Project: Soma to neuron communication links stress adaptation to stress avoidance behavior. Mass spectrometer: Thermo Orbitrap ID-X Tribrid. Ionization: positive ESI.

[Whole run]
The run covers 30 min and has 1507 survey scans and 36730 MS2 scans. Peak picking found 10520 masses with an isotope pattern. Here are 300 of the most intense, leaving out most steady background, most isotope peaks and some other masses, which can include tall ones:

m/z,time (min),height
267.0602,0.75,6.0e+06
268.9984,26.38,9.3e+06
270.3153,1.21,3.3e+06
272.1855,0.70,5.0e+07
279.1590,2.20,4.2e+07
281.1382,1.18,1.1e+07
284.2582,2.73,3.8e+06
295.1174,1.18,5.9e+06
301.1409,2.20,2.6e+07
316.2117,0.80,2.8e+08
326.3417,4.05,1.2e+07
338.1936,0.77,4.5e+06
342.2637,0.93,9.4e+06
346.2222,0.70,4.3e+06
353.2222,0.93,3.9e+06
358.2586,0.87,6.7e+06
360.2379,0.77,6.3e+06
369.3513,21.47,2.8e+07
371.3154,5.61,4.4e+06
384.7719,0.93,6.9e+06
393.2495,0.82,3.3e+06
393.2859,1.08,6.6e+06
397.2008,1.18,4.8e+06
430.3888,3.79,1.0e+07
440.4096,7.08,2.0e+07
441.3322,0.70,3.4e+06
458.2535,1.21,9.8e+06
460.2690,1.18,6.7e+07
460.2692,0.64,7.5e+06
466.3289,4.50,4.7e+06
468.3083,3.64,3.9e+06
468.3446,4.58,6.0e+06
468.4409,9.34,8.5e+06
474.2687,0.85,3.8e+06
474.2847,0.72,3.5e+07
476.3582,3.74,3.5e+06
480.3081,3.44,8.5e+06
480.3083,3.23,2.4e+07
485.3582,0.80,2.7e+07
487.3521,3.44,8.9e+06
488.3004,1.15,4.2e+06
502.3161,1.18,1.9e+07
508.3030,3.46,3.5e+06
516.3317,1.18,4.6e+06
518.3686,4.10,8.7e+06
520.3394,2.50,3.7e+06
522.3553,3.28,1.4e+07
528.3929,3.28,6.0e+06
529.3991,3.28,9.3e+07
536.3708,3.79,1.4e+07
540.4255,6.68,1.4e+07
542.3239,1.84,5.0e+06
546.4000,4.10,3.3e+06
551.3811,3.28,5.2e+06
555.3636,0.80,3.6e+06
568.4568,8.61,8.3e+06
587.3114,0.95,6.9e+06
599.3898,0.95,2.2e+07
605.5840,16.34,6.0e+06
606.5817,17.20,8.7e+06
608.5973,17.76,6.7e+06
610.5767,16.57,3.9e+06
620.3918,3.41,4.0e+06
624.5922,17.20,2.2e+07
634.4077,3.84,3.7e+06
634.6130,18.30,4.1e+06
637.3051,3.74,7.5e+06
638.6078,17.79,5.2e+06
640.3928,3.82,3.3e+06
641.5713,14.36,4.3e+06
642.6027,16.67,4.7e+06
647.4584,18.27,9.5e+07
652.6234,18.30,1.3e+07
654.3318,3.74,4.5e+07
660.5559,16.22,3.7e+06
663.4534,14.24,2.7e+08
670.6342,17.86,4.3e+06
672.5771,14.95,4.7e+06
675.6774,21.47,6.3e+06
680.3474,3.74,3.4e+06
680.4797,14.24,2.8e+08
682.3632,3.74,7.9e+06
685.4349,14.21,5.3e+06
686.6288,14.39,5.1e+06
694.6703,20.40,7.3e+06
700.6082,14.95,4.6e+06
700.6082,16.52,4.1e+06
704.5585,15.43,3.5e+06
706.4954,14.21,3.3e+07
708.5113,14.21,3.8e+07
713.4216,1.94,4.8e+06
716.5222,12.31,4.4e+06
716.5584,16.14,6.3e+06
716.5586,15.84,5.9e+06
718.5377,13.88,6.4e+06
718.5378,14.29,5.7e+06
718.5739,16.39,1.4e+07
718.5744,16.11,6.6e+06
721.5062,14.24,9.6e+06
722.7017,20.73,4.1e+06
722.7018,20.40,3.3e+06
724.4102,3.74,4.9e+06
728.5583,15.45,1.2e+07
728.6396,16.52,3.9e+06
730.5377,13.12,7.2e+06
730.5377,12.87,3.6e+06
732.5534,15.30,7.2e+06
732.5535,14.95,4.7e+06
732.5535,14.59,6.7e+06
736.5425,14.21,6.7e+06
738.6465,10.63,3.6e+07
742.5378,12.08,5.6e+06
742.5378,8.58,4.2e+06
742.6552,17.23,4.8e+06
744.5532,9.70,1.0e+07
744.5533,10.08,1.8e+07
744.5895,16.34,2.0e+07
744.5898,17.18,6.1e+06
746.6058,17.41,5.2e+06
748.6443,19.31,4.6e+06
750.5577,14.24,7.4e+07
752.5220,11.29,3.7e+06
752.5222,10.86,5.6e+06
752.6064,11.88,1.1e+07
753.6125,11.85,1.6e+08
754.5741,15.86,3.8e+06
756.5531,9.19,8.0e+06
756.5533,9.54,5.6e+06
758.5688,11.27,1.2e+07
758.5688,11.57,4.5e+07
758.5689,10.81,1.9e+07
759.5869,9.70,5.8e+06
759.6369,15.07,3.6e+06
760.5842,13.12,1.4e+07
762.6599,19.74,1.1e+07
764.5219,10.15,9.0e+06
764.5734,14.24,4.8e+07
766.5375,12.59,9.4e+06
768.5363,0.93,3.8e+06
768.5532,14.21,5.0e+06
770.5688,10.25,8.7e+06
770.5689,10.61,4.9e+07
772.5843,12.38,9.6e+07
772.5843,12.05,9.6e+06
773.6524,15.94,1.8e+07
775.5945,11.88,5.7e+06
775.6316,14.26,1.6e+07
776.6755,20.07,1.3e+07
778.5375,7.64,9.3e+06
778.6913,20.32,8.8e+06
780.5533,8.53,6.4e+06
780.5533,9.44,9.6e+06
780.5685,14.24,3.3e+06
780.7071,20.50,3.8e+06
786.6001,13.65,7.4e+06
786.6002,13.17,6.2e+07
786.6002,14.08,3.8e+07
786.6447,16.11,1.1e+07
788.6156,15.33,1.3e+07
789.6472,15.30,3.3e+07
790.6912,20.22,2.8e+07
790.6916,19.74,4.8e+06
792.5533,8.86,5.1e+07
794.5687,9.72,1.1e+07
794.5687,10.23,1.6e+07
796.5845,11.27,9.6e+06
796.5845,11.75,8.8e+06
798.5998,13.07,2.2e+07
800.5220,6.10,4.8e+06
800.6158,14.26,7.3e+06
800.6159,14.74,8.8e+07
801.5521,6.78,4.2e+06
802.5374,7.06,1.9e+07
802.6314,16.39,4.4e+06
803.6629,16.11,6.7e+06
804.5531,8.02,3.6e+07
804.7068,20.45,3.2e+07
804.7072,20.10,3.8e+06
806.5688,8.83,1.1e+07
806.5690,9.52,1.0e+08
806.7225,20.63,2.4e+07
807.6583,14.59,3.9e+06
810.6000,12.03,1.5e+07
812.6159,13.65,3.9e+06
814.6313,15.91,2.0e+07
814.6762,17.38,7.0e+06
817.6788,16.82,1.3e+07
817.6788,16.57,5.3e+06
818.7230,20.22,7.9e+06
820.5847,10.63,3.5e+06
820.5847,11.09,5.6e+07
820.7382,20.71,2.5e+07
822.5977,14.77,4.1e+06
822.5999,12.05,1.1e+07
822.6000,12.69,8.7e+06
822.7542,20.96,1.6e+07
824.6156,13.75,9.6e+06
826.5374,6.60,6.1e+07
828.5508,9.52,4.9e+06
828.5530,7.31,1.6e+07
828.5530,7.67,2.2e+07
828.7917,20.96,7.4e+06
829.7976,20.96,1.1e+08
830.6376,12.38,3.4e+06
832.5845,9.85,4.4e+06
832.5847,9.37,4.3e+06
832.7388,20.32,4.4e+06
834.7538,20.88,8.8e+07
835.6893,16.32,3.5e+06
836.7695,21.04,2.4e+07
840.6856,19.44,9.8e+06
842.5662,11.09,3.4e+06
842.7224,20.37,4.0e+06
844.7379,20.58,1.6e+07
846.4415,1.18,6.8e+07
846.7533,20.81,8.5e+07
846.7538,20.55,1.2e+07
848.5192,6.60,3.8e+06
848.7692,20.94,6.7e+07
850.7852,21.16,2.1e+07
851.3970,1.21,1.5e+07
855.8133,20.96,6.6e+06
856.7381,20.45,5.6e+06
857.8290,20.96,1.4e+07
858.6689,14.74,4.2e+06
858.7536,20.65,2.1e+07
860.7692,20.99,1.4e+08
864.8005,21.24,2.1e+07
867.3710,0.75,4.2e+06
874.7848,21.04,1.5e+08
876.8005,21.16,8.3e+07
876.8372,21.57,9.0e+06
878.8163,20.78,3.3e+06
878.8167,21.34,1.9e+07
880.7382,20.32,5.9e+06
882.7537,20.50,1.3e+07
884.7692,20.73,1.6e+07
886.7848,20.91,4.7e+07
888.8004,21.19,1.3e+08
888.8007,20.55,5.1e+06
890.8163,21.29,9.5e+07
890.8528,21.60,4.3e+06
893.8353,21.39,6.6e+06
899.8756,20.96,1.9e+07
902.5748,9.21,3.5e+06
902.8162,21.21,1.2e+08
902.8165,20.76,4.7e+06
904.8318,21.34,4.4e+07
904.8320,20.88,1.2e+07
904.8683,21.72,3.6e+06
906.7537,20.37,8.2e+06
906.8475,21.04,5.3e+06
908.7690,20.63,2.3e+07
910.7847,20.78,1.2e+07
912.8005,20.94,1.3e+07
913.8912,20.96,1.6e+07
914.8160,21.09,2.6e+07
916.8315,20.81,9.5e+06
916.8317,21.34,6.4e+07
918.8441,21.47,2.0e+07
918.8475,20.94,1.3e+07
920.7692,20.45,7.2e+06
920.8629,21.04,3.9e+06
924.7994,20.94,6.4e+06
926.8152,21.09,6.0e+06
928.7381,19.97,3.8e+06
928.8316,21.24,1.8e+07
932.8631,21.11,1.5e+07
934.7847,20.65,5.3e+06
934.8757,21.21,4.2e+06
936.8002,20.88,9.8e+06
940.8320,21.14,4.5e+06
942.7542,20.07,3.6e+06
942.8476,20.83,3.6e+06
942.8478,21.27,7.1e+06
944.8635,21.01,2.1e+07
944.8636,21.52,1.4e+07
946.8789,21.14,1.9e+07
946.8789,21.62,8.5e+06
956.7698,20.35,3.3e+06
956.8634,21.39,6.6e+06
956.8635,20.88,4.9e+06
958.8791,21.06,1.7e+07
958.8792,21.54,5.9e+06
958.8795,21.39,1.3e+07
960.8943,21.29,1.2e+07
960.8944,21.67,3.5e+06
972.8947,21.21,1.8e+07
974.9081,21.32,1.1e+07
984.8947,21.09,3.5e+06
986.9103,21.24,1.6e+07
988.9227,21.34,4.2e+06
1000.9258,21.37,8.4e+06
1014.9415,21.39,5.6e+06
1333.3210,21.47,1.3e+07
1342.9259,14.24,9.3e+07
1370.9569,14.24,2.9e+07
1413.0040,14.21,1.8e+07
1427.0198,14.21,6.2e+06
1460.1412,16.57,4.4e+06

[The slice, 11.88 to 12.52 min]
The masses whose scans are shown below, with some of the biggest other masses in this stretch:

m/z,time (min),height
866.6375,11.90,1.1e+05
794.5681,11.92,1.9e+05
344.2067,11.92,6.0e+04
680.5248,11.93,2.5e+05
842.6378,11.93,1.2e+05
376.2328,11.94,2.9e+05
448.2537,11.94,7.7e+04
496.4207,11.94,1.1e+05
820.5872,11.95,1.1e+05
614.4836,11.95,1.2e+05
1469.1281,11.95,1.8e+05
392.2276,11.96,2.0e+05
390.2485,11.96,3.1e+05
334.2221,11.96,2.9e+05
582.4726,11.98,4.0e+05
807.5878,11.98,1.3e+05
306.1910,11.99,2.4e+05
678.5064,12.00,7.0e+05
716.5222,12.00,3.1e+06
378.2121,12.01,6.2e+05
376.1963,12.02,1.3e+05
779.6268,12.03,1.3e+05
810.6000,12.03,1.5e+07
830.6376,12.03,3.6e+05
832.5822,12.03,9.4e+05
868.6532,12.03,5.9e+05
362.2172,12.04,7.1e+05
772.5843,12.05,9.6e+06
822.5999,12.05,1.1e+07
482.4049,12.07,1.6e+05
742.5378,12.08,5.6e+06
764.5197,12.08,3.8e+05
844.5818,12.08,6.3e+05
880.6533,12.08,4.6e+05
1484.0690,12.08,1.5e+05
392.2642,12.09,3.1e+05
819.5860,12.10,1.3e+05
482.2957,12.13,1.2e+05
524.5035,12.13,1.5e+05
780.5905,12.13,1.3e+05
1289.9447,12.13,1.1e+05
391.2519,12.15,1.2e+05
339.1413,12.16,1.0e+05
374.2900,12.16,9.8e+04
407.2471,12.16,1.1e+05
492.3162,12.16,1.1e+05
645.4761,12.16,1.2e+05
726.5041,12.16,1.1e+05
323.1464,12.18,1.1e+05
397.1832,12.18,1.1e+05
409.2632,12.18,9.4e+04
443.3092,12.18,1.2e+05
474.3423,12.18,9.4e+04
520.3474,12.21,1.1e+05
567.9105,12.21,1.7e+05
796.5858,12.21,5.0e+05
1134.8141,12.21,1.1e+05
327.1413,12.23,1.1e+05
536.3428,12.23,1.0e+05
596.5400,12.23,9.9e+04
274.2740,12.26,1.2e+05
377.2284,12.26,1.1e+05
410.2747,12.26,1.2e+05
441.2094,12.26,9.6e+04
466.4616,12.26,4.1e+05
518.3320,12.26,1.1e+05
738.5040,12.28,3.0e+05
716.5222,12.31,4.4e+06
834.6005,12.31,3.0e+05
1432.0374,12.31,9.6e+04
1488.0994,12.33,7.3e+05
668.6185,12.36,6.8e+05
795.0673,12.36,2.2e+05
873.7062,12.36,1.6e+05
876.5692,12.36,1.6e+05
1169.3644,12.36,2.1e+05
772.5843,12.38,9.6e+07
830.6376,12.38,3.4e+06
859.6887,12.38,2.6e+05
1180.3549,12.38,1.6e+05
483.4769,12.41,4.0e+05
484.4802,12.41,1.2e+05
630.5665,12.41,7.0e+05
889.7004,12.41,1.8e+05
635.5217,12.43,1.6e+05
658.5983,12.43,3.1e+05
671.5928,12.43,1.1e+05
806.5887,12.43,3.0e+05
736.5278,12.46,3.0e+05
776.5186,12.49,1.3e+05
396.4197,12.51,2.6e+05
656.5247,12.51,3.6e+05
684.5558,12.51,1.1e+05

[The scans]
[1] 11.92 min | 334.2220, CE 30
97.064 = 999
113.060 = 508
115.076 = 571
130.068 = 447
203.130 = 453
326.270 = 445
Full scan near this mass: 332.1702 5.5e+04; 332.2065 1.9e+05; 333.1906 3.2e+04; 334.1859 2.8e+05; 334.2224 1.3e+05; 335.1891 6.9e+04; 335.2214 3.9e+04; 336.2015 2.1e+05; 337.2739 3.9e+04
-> The ion is C16H32NO6+. This scan alone may not settle the call. (p = 0.91) The spectrum may be mixed.
Peaks:
  m/z 97.064 C6H9O+
  m/z 113.060 C6H9O2+
  m/z 115.076 C6H11O2+
  m/z 203.130 C13H17NO+•

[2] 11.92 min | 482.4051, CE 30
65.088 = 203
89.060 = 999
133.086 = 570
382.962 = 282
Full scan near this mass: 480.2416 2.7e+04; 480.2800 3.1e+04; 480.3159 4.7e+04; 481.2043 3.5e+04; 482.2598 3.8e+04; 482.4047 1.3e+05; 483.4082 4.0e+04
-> Ion C25H56NO7+, likely [M+NH4]+ of C25H52O7; structure open. (p = 0.92) Likely class: Organooxygen compounds. This scan alone may not settle the call.

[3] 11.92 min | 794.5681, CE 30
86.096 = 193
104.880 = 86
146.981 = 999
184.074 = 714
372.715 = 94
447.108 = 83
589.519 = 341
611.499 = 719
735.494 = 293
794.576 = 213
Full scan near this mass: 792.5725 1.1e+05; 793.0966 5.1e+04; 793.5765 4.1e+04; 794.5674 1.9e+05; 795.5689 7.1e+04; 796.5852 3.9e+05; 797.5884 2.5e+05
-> Ion formula probably C43H82NNaO8P+. (p = 0.67). Likely class: Glycerophospholipids.
Peaks:
  m/z 86.096 C5H12N+
  m/z 146.981 C2H5NaO4P+
  m/z 589.519 C38H69O4+
  m/z 735.494 C40H73NaO8P+ (C3H9N lost)

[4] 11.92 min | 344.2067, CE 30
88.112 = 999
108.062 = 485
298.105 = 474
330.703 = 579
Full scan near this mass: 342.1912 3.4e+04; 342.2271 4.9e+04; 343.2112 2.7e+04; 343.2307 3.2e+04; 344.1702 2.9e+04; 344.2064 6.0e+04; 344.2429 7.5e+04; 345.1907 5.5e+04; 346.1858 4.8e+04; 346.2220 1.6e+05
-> Ion formula probably C17H30NO6+. Another ion of the same compound would help confirm this. Much of the strong signal is not assigned to this ion. The spectrum may be mixed.

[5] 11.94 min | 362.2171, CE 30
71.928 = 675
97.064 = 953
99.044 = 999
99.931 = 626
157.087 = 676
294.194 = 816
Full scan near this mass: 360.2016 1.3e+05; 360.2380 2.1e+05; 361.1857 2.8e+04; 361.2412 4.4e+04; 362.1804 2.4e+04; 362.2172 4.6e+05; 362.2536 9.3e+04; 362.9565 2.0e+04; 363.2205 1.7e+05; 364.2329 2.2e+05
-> The ion is C17H32NO7+. This scan alone may not settle the call.

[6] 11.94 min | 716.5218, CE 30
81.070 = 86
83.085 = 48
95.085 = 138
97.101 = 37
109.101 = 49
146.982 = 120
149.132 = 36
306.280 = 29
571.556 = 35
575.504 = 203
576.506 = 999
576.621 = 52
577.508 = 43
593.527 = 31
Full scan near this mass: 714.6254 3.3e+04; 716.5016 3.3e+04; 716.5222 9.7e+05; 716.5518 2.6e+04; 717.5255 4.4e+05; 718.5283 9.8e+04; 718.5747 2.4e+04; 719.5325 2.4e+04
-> The ion is C39H75NO8P+.

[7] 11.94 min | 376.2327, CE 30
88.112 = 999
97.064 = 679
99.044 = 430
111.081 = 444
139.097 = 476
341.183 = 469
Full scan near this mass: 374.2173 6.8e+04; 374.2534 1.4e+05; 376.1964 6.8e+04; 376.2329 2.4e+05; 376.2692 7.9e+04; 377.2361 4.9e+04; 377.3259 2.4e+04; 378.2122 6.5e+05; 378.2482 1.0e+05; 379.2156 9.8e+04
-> Ion formula probably C18H34NO7+. This scan alone may not settle the call. (p = 0.85).
Peaks:
  m/z 88.112 C5H14N+
  m/z 97.064 C6H9O+
  m/z 99.044 C5H7O2+
  m/z 111.081 C7H11O+

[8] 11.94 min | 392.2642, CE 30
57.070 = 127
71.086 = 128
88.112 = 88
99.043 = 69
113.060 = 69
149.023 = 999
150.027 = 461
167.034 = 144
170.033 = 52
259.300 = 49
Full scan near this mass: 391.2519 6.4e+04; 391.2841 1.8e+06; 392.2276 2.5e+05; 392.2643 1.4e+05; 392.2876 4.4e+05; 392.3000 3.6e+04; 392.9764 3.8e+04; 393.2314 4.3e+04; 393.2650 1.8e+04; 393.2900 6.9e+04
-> Small ions: 113.060 C6H9O2+, 99.043 C5H7O2+, 88.112 C5H14N+, 71.086 C5H11+, 57.070 C4H9+. Formula: undetermined. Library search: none. The spectrum may be mixed.

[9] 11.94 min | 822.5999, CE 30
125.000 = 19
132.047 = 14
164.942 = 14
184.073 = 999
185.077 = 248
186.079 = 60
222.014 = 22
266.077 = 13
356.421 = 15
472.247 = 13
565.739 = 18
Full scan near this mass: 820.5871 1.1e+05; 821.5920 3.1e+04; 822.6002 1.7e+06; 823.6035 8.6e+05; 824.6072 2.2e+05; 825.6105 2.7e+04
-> The ion is C47H85NO8P+. (p = 0.97). Likely class: Glycerophospholipids. This scan alone may not settle the call.
Peaks:
  m/z 184.073 C5H15NO4P+

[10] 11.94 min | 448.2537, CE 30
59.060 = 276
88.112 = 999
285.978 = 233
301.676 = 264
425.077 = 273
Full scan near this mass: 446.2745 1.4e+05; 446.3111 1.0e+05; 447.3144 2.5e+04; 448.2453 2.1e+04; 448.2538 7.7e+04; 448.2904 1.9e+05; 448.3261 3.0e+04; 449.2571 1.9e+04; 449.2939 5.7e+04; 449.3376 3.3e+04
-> Small ions: 88.112 C5H14N+, 59.060 C2H7N2+. Formula: undetermined. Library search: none. The spectrum may be mixed.

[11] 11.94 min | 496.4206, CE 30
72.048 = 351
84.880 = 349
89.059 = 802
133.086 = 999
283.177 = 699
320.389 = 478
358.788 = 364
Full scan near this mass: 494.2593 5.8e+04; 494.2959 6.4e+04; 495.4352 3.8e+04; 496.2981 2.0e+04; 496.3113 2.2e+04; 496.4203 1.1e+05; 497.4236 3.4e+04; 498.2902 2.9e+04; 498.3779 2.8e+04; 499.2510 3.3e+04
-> Ion formula probably C26H58NO7+. This scan alone may not settle the call.

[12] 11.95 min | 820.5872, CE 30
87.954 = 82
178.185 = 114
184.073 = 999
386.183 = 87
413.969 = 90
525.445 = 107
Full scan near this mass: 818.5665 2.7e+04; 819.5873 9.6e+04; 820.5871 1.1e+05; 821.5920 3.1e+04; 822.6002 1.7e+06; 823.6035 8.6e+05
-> The ion is C47H83NO8P+. (p = 0.97). Likely class: Glycerophospholipids. This scan alone may not settle the call.
Peaks:
  m/z 184.073 C5H15NO4P+

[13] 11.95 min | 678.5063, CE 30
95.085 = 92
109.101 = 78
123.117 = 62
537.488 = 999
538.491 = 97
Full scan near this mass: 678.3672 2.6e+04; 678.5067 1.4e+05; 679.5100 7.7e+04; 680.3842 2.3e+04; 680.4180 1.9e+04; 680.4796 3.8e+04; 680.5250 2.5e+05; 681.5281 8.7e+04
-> phosphatidylethanolamine; PE 31:0; C36H72NO8P; [M+H]+. Only the total of carbons and double bonds is known.
Peaks:
  m/z 95.085 C7H11+
  m/z 109.101 C8H13+
  m/z 123.117 C9H15+
  m/z 537.488 C34H65O4+

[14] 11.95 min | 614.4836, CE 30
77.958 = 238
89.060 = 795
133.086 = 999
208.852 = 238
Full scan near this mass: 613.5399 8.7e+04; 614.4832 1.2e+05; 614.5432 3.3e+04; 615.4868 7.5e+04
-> Ion C31H68NO10+, likely [M+NH4]+ of C31H64O10; structure open. (p = 0.72). Likely class: Organooxygen compounds.
Peaks:
  m/z 89.060 C4H9O2+
  m/z 133.086 C6H13O3+
Possible structures for C31H64O10 [M+NH4]+ (probability):
  CCCCCCCCCCCCCOCCOCCOCCOCCOCCOCCOCCOCCOCCO, p=26%
  CCCCCCCOCCOCCOCCOCCOCCOCCOCCOCCOCCOCCCCCC, p=3%
  other, p=71%

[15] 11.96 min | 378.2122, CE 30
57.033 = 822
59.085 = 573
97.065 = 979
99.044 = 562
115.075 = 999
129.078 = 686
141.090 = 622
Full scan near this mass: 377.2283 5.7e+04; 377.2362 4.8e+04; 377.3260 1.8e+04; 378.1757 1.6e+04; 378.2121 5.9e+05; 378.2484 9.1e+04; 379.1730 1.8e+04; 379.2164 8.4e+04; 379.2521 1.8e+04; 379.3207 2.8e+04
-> Ion formula probably C17H32NO8+. This scan alone may not settle the call. (p = 0.83).
Peaks:
  m/z 57.033 C3H5O+
  m/z 59.085 C4H11+
  m/z 97.065 C6H9O+
  m/z 99.044 C5H7O2+
  m/z 115.075 C6H11O2+
  m/z 141.090 C8H13O2+

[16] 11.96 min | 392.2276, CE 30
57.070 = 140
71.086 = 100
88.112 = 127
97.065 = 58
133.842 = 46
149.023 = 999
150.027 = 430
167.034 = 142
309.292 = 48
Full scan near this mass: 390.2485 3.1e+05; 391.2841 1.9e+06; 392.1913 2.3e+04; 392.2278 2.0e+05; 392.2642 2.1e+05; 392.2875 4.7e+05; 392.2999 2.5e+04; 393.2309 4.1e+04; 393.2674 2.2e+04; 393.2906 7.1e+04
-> Ion formula probably C18H34NO8+. The call may need more than this one scan. (p = 0.73) The spectrum may be mixed.
Peaks:
  m/z 57.070 C4H9+
  m/z 71.086 C5H11+
  m/z 97.065 C6H9O+
  m/z 149.023 C8H5O3+
  m/z 167.034 C8H7O4+

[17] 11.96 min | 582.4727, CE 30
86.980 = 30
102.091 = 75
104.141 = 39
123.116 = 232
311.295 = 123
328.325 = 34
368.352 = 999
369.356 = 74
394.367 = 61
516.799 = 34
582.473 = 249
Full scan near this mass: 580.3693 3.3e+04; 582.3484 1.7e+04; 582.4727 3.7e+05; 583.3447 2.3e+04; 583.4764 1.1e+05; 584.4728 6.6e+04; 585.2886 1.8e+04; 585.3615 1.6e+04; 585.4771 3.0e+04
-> The ion is C34H64NO6+. (p = 0.93).
Peaks:
  m/z 102.091 C5H12NO+
  m/z 123.116 C9H15+
  m/z 368.352 C23H46NO2+
  m/z 394.367 C25H48NO2+
  m/z 582.473 C34H64NO6+ (precursor)

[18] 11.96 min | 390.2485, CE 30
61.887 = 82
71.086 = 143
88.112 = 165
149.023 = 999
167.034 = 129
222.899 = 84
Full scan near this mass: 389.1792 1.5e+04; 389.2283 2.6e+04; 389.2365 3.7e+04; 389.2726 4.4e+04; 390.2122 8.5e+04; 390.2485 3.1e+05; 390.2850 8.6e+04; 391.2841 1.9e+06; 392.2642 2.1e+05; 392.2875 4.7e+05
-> Small ions: 88.112 C5H14N+, 71.086 C5H11+. Formula: undetermined. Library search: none.

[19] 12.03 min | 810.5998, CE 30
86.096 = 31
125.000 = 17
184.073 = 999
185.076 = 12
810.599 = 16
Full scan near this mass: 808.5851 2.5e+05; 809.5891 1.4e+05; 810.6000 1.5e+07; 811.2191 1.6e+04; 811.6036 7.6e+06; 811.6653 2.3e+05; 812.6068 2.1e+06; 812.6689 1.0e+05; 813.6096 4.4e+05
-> Ion C46H85NO8P+, likely [M+H]+ of C46H84NO8P; structure open. (p = 1.00). Likely class: Glycerophospholipids.
Peaks:
  m/z 184.073 C5H15NO4P+
  m/z 810.599 C46H85NO8P+ (precursor)

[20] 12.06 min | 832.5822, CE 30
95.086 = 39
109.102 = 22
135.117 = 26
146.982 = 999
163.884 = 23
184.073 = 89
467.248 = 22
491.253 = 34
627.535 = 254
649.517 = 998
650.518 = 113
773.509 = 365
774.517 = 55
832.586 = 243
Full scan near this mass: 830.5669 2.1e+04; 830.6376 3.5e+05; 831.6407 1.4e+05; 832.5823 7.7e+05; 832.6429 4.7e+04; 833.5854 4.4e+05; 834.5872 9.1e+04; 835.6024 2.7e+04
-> Ion C46H84NNaO8P+, likely [M+Na]+ of C46H84NO8P; structure open. (p = 0.95). Likely class: Glycerophospholipids.
Peaks:
  m/z 146.982 C2H5NaO4P+
  m/z 627.535 C41H71O4+
  m/z 773.509 C43H75NaO8P+ (C3H9N lost)
  m/z 832.586 C46H84NNaO8P+ (precursor)

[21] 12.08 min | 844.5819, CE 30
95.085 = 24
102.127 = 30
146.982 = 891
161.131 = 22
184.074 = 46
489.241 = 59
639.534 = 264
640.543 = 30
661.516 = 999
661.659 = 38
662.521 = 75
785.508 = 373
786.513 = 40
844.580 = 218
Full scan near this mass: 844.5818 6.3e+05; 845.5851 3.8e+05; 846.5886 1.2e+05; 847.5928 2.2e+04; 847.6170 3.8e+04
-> Ion C47H84NNaO8P+, likely [M+Na]+ of C47H84NO8P; structure open. (p = 0.98). Likely class: Glycerophospholipids.
Peaks:
  m/z 146.982 C2H5NaO4P+
  m/z 639.534 C42H71O4+
  m/z 785.508 C44H75NaO8P+ (C3H9N lost)
  m/z 844.580 C47H84NNaO8P+ (precursor)

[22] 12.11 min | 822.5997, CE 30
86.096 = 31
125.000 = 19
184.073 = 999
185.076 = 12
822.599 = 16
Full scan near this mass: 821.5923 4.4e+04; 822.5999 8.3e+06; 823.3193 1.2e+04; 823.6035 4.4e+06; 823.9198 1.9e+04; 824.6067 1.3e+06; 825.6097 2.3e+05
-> Appears at about the same time as scan 21, and the two masses fit one molecule, C47H84NO8P, as [M+Na]+ there and [M+H]+ here. So this ion is probably C47H85NO8P+.
Peaks:
  m/z 184.073 C5H15NO4P+
  m/z 822.599 C47H85NO8P+ (precursor)

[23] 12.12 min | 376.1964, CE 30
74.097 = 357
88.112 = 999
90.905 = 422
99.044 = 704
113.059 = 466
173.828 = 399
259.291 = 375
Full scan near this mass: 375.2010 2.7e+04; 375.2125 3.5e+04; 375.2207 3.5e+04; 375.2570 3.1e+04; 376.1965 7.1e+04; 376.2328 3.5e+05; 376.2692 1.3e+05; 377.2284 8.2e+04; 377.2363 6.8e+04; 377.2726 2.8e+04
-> Ion formula probably C17H30NO8+. The call may need more than this one scan. (p = 0.71) The spectrum may be mixed.
Peaks:
  m/z 99.044 C5H7O2+
  m/z 113.059 C6H9O2+

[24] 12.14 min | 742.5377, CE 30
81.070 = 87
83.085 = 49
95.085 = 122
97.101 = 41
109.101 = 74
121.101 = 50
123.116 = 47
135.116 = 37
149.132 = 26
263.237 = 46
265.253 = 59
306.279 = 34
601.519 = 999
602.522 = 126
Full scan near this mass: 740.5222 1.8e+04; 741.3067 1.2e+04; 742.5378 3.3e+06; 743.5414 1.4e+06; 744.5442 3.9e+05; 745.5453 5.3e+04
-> Lipid: PE 36:3 (C41H76NO8P, [M+H]+).
Peaks:
  m/z 81.070 C6H9+
  m/z 83.085 C6H11+
  m/z 95.085 C7H11+
  m/z 97.101 C7H13+
  m/z 109.101 C8H13+
  m/z 121.101 C9H13+
  m/z 123.116 C9H15+
  m/z 263.237 C18H31O+
  m/z 265.253 C18H33O+
  m/z 601.519 C39H69O4+

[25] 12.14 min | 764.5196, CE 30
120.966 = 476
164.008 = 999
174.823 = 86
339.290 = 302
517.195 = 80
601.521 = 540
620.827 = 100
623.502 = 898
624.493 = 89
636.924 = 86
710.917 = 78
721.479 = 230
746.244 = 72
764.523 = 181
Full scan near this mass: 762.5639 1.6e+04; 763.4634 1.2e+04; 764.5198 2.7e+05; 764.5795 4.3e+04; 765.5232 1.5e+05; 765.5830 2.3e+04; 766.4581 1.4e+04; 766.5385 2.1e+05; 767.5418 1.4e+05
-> Ion C41H76NNaO8P+, likely [M+Na]+ of C41H76NO8P; structure open. (p = 0.96). Likely class: Glycerophospholipids.
Peaks:
  m/z 164.008 C2H8NNaO4P+
  m/z 339.290 C21H39O3+
  m/z 721.479 C39H71NaO8P+ (C2H5N lost)
  m/z 764.523 C41H76NNaO8P+ (precursor)

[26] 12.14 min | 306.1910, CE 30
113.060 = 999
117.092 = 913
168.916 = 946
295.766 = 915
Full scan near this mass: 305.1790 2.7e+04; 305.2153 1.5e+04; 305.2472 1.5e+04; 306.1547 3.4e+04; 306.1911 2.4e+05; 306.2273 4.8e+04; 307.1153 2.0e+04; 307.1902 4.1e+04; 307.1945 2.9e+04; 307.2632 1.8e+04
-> The ion is C14H28NO6+. Another ion of the same compound would help confirm this. (p = 0.92).
Peaks:
  m/z 113.060 C6H9O2+
  m/z 117.092 C6H13O2+

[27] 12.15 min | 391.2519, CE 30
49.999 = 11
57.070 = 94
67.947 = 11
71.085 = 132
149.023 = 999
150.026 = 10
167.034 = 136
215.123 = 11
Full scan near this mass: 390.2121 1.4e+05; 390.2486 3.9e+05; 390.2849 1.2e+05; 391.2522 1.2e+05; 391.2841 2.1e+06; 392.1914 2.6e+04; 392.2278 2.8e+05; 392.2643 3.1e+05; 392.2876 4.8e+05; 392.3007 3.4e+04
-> Small ions: 71.085 C5H11+, 57.070 C4H9+. Formula: undetermined. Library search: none. The spectrum may be mixed.

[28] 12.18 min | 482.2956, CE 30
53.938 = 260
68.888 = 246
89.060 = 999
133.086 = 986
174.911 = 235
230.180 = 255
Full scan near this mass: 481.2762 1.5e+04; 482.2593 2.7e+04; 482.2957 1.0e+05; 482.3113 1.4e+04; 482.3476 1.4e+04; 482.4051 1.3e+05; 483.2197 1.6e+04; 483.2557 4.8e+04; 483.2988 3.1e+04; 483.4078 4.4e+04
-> The ion is C22H44NO10+. This scan alone may not settle the call. (p = 0.95) The spectrum may be mixed.
Peaks:
  m/z 89.060 C4H9O2+
  m/z 133.086 C6H13O3+

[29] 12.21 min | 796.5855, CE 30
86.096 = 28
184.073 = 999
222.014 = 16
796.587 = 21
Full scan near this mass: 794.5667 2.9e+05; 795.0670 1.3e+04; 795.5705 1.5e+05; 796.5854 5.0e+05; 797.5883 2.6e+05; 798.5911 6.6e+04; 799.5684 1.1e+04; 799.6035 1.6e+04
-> Ion formula probably C45H83NO8P+.
Peaks:
  m/z 184.073 C5H15NO4P+
  m/z 796.587 C45H83NO8P+ (precursor)

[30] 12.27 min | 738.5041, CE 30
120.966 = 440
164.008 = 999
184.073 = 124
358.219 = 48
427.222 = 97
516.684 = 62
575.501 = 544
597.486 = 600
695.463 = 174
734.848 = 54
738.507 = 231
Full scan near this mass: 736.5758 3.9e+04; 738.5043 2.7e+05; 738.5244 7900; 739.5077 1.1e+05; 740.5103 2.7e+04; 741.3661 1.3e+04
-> The ion is C39H74NNaO8P+. (p = 0.95). Likely class: Glycerophospholipids.
Peaks:
  m/z 164.008 C2H8NNaO4P+
  m/z 427.222 C20H37NaO6P+
  m/z 738.507 C39H74NNaO8P+ (precursor)

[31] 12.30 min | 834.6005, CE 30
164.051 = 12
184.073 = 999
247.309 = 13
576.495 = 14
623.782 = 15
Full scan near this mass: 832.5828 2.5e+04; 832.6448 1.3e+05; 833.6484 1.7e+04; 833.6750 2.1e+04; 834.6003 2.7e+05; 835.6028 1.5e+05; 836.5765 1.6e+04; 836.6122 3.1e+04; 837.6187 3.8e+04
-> Lipid: PC 40:6 (C48H84NO8P, [M+H]+). Sum composition; the individual chains are not resolved.
Peaks:
  m/z 184.073 C5H15NO4P+

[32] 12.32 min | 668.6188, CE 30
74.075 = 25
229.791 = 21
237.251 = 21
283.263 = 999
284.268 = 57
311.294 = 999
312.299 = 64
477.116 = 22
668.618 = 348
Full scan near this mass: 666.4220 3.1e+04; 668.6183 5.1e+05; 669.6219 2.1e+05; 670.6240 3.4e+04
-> Ion formula probably C41H82NO5+.
Peaks:
  m/z 283.263 C18H35O2+
  m/z 311.294 C20H39O2+
  m/z 668.618 C41H82NO5+ (precursor)

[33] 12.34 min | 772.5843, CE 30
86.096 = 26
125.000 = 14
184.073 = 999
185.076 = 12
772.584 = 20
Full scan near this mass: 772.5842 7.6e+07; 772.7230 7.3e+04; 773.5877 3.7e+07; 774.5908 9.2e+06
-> Ion C43H83NO8P+, likely [M+H]+ of C43H82NO8P; structure open. (p = 0.99). Likely class: Glycerophospholipids.
Peaks:
  m/z 184.073 C5H15NO4P+
  m/z 772.584 C43H83NO8P+ (precursor)

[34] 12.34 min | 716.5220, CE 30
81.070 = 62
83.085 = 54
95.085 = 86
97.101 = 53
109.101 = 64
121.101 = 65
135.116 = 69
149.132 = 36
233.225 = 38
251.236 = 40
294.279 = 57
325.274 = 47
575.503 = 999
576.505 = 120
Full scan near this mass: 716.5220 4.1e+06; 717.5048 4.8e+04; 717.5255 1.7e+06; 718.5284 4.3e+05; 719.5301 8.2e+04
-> Lipid: PE 34:2 (C39H74NO8P, [M+H]+). Only the total of carbons and double bonds is known.
Peaks:
  m/z 81.070 C6H9+
  m/z 83.085 C6H11+
  m/z 95.085 C7H11+
  m/z 97.101 C7H13+
  m/z 109.101 C8H13+
  m/z 121.101 C9H13+
  m/z 135.116 C10H15+
  m/z 251.236 C17H31O+
  m/z 294.279 C19H36NO+
  m/z 575.503 C37H67O4+

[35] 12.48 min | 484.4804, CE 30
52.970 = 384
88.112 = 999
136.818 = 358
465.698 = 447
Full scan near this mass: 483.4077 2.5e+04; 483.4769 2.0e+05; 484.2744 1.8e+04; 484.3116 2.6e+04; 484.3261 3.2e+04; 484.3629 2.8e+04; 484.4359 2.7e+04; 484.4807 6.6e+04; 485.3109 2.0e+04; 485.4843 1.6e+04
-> Ion formula probably C31H63O3+. The selected precursor is its M+1 isotope peak. The spectrum may be mixed.

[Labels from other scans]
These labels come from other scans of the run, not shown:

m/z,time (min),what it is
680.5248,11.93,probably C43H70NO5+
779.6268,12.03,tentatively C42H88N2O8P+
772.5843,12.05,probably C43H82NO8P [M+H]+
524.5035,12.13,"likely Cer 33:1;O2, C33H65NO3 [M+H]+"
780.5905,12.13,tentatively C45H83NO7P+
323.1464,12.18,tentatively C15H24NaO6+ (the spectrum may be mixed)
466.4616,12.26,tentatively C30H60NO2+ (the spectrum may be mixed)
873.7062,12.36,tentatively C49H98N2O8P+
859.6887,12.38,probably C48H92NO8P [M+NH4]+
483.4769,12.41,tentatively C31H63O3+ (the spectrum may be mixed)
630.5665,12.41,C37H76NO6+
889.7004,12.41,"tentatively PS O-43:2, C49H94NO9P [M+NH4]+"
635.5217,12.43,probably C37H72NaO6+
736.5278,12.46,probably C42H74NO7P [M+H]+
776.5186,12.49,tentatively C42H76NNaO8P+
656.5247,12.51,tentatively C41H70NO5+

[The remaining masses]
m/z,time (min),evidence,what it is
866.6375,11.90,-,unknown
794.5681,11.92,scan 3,tentatively C43H82NNaO8P+
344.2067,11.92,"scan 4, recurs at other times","tentatively C17H30NO6+ (the spectrum may be mixed) (perhaps background, or a peak's tail)"
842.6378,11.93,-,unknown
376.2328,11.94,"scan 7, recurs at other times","tentatively C18H34NO7+ (perhaps background, or a peak's tail)"
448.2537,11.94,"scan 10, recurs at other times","unknown (perhaps background, or a peak's tail)"
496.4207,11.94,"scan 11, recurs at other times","tentatively C26H58NO7+ (perhaps background, or a peak's tail)"
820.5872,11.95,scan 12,probably C47H83NO8P+
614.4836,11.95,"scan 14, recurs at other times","probably C31H64O10 [M+NH4]+ (perhaps background, or a peak's tail)"
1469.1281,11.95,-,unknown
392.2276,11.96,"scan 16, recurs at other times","tentatively C18H34NO8+ (the spectrum may be mixed) (perhaps background, or a peak's tail)"
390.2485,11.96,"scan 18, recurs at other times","unknown (perhaps background, or a peak's tail)"
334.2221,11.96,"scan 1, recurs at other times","probably C16H32NO6+ (the spectrum may be mixed) (perhaps background, or a peak's tail)"
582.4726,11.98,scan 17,C34H64NO6+
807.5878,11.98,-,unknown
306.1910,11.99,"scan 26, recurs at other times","probably C14H28NO6+ (perhaps background, or a peak's tail)"
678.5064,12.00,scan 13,"PE 31:0, C36H72NO8P [M+H]+"
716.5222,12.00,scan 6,probably C39H75NO8P+
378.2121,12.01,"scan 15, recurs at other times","tentatively C17H32NO8+ (perhaps background, or a peak's tail)"
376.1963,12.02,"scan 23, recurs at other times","tentatively C17H30NO8+ (the spectrum may be mixed) (perhaps background, or a peak's tail)"
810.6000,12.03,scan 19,probably C46H84NO8P [M+H]+
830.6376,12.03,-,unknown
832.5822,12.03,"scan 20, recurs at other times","probably C46H84NO8P [M+Na]+ (perhaps background, or a peak's tail)"
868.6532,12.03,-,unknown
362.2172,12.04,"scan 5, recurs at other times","probably C17H32NO7+ (perhaps background, or a peak's tail)"
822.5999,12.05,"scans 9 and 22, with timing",probably [M+H]+ of the molecule that gives 844.5818 (C47H84NO8P)
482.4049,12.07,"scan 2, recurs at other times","probably C25H52O7 [M+NH4]+ (perhaps background, or a peak's tail)"
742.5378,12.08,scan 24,"PE 36:3, C41H76NO8P [M+H]+"
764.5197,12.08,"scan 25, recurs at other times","probably C41H76NO8P [M+Na]+ (perhaps background, or a peak's tail)"
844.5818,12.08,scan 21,probably C47H84NO8P [M+Na]+
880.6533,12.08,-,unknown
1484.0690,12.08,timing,probably [2M+H]+ of the molecule that gives 742.5378 (PE 36:3)
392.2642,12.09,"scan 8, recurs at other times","unknown (perhaps background, or a peak's tail)"
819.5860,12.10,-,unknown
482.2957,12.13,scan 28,probably C22H44NO10+ (the spectrum may be mixed)
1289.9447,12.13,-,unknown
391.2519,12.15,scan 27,unknown
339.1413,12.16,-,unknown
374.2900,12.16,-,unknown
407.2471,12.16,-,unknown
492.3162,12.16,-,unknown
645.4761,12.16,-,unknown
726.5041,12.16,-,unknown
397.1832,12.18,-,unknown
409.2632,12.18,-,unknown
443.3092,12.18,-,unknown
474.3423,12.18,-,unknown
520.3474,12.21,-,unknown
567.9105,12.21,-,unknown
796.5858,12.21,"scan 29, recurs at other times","tentatively C45H83NO8P+ (perhaps background, or a peak's tail)"
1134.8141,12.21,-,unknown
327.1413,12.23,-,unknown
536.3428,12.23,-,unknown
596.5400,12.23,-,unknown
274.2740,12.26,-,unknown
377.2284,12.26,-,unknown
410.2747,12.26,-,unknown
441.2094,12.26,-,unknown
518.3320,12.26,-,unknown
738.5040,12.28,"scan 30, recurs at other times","C39H74NNaO8P+ (perhaps background, or a peak's tail)"
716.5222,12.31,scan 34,"PE 34:2, C39H74NO8P [M+H]+"
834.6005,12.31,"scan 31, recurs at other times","PC 40:6, C48H84NO8P [M+H]+ (perhaps background, or a peak's tail)"
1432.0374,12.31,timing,probably [2M+H]+ of the molecule that gives 716.5222 (PE 34:2)
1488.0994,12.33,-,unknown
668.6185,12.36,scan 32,tentatively C41H82NO5+
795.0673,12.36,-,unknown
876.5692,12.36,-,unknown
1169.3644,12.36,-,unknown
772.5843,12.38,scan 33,probably C43H82NO8P [M+H]+
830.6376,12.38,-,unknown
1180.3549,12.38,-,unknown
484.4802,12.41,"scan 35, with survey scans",probably an isotope peak of 483.4769
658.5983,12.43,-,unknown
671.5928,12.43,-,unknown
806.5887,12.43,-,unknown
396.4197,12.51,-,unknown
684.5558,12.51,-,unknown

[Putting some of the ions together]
- At 12.08 min, 2 masses probably come from one molecule, PE 36:3 (C41H76NO8P): 742.5378 [M+H]+ and 1484.0690 [2M+H]+.
- At 12.08 min, 2 masses probably come from one molecule, C47H84NO8P: 844.5818 [M+Na]+ and 822.5999 [M+H]+.
- At 12.31 min, 2 masses probably come from one molecule, PE 34:2 (C39H74NO8P): 716.5222 [M+H]+ and 1432.0374 [2M+H]+.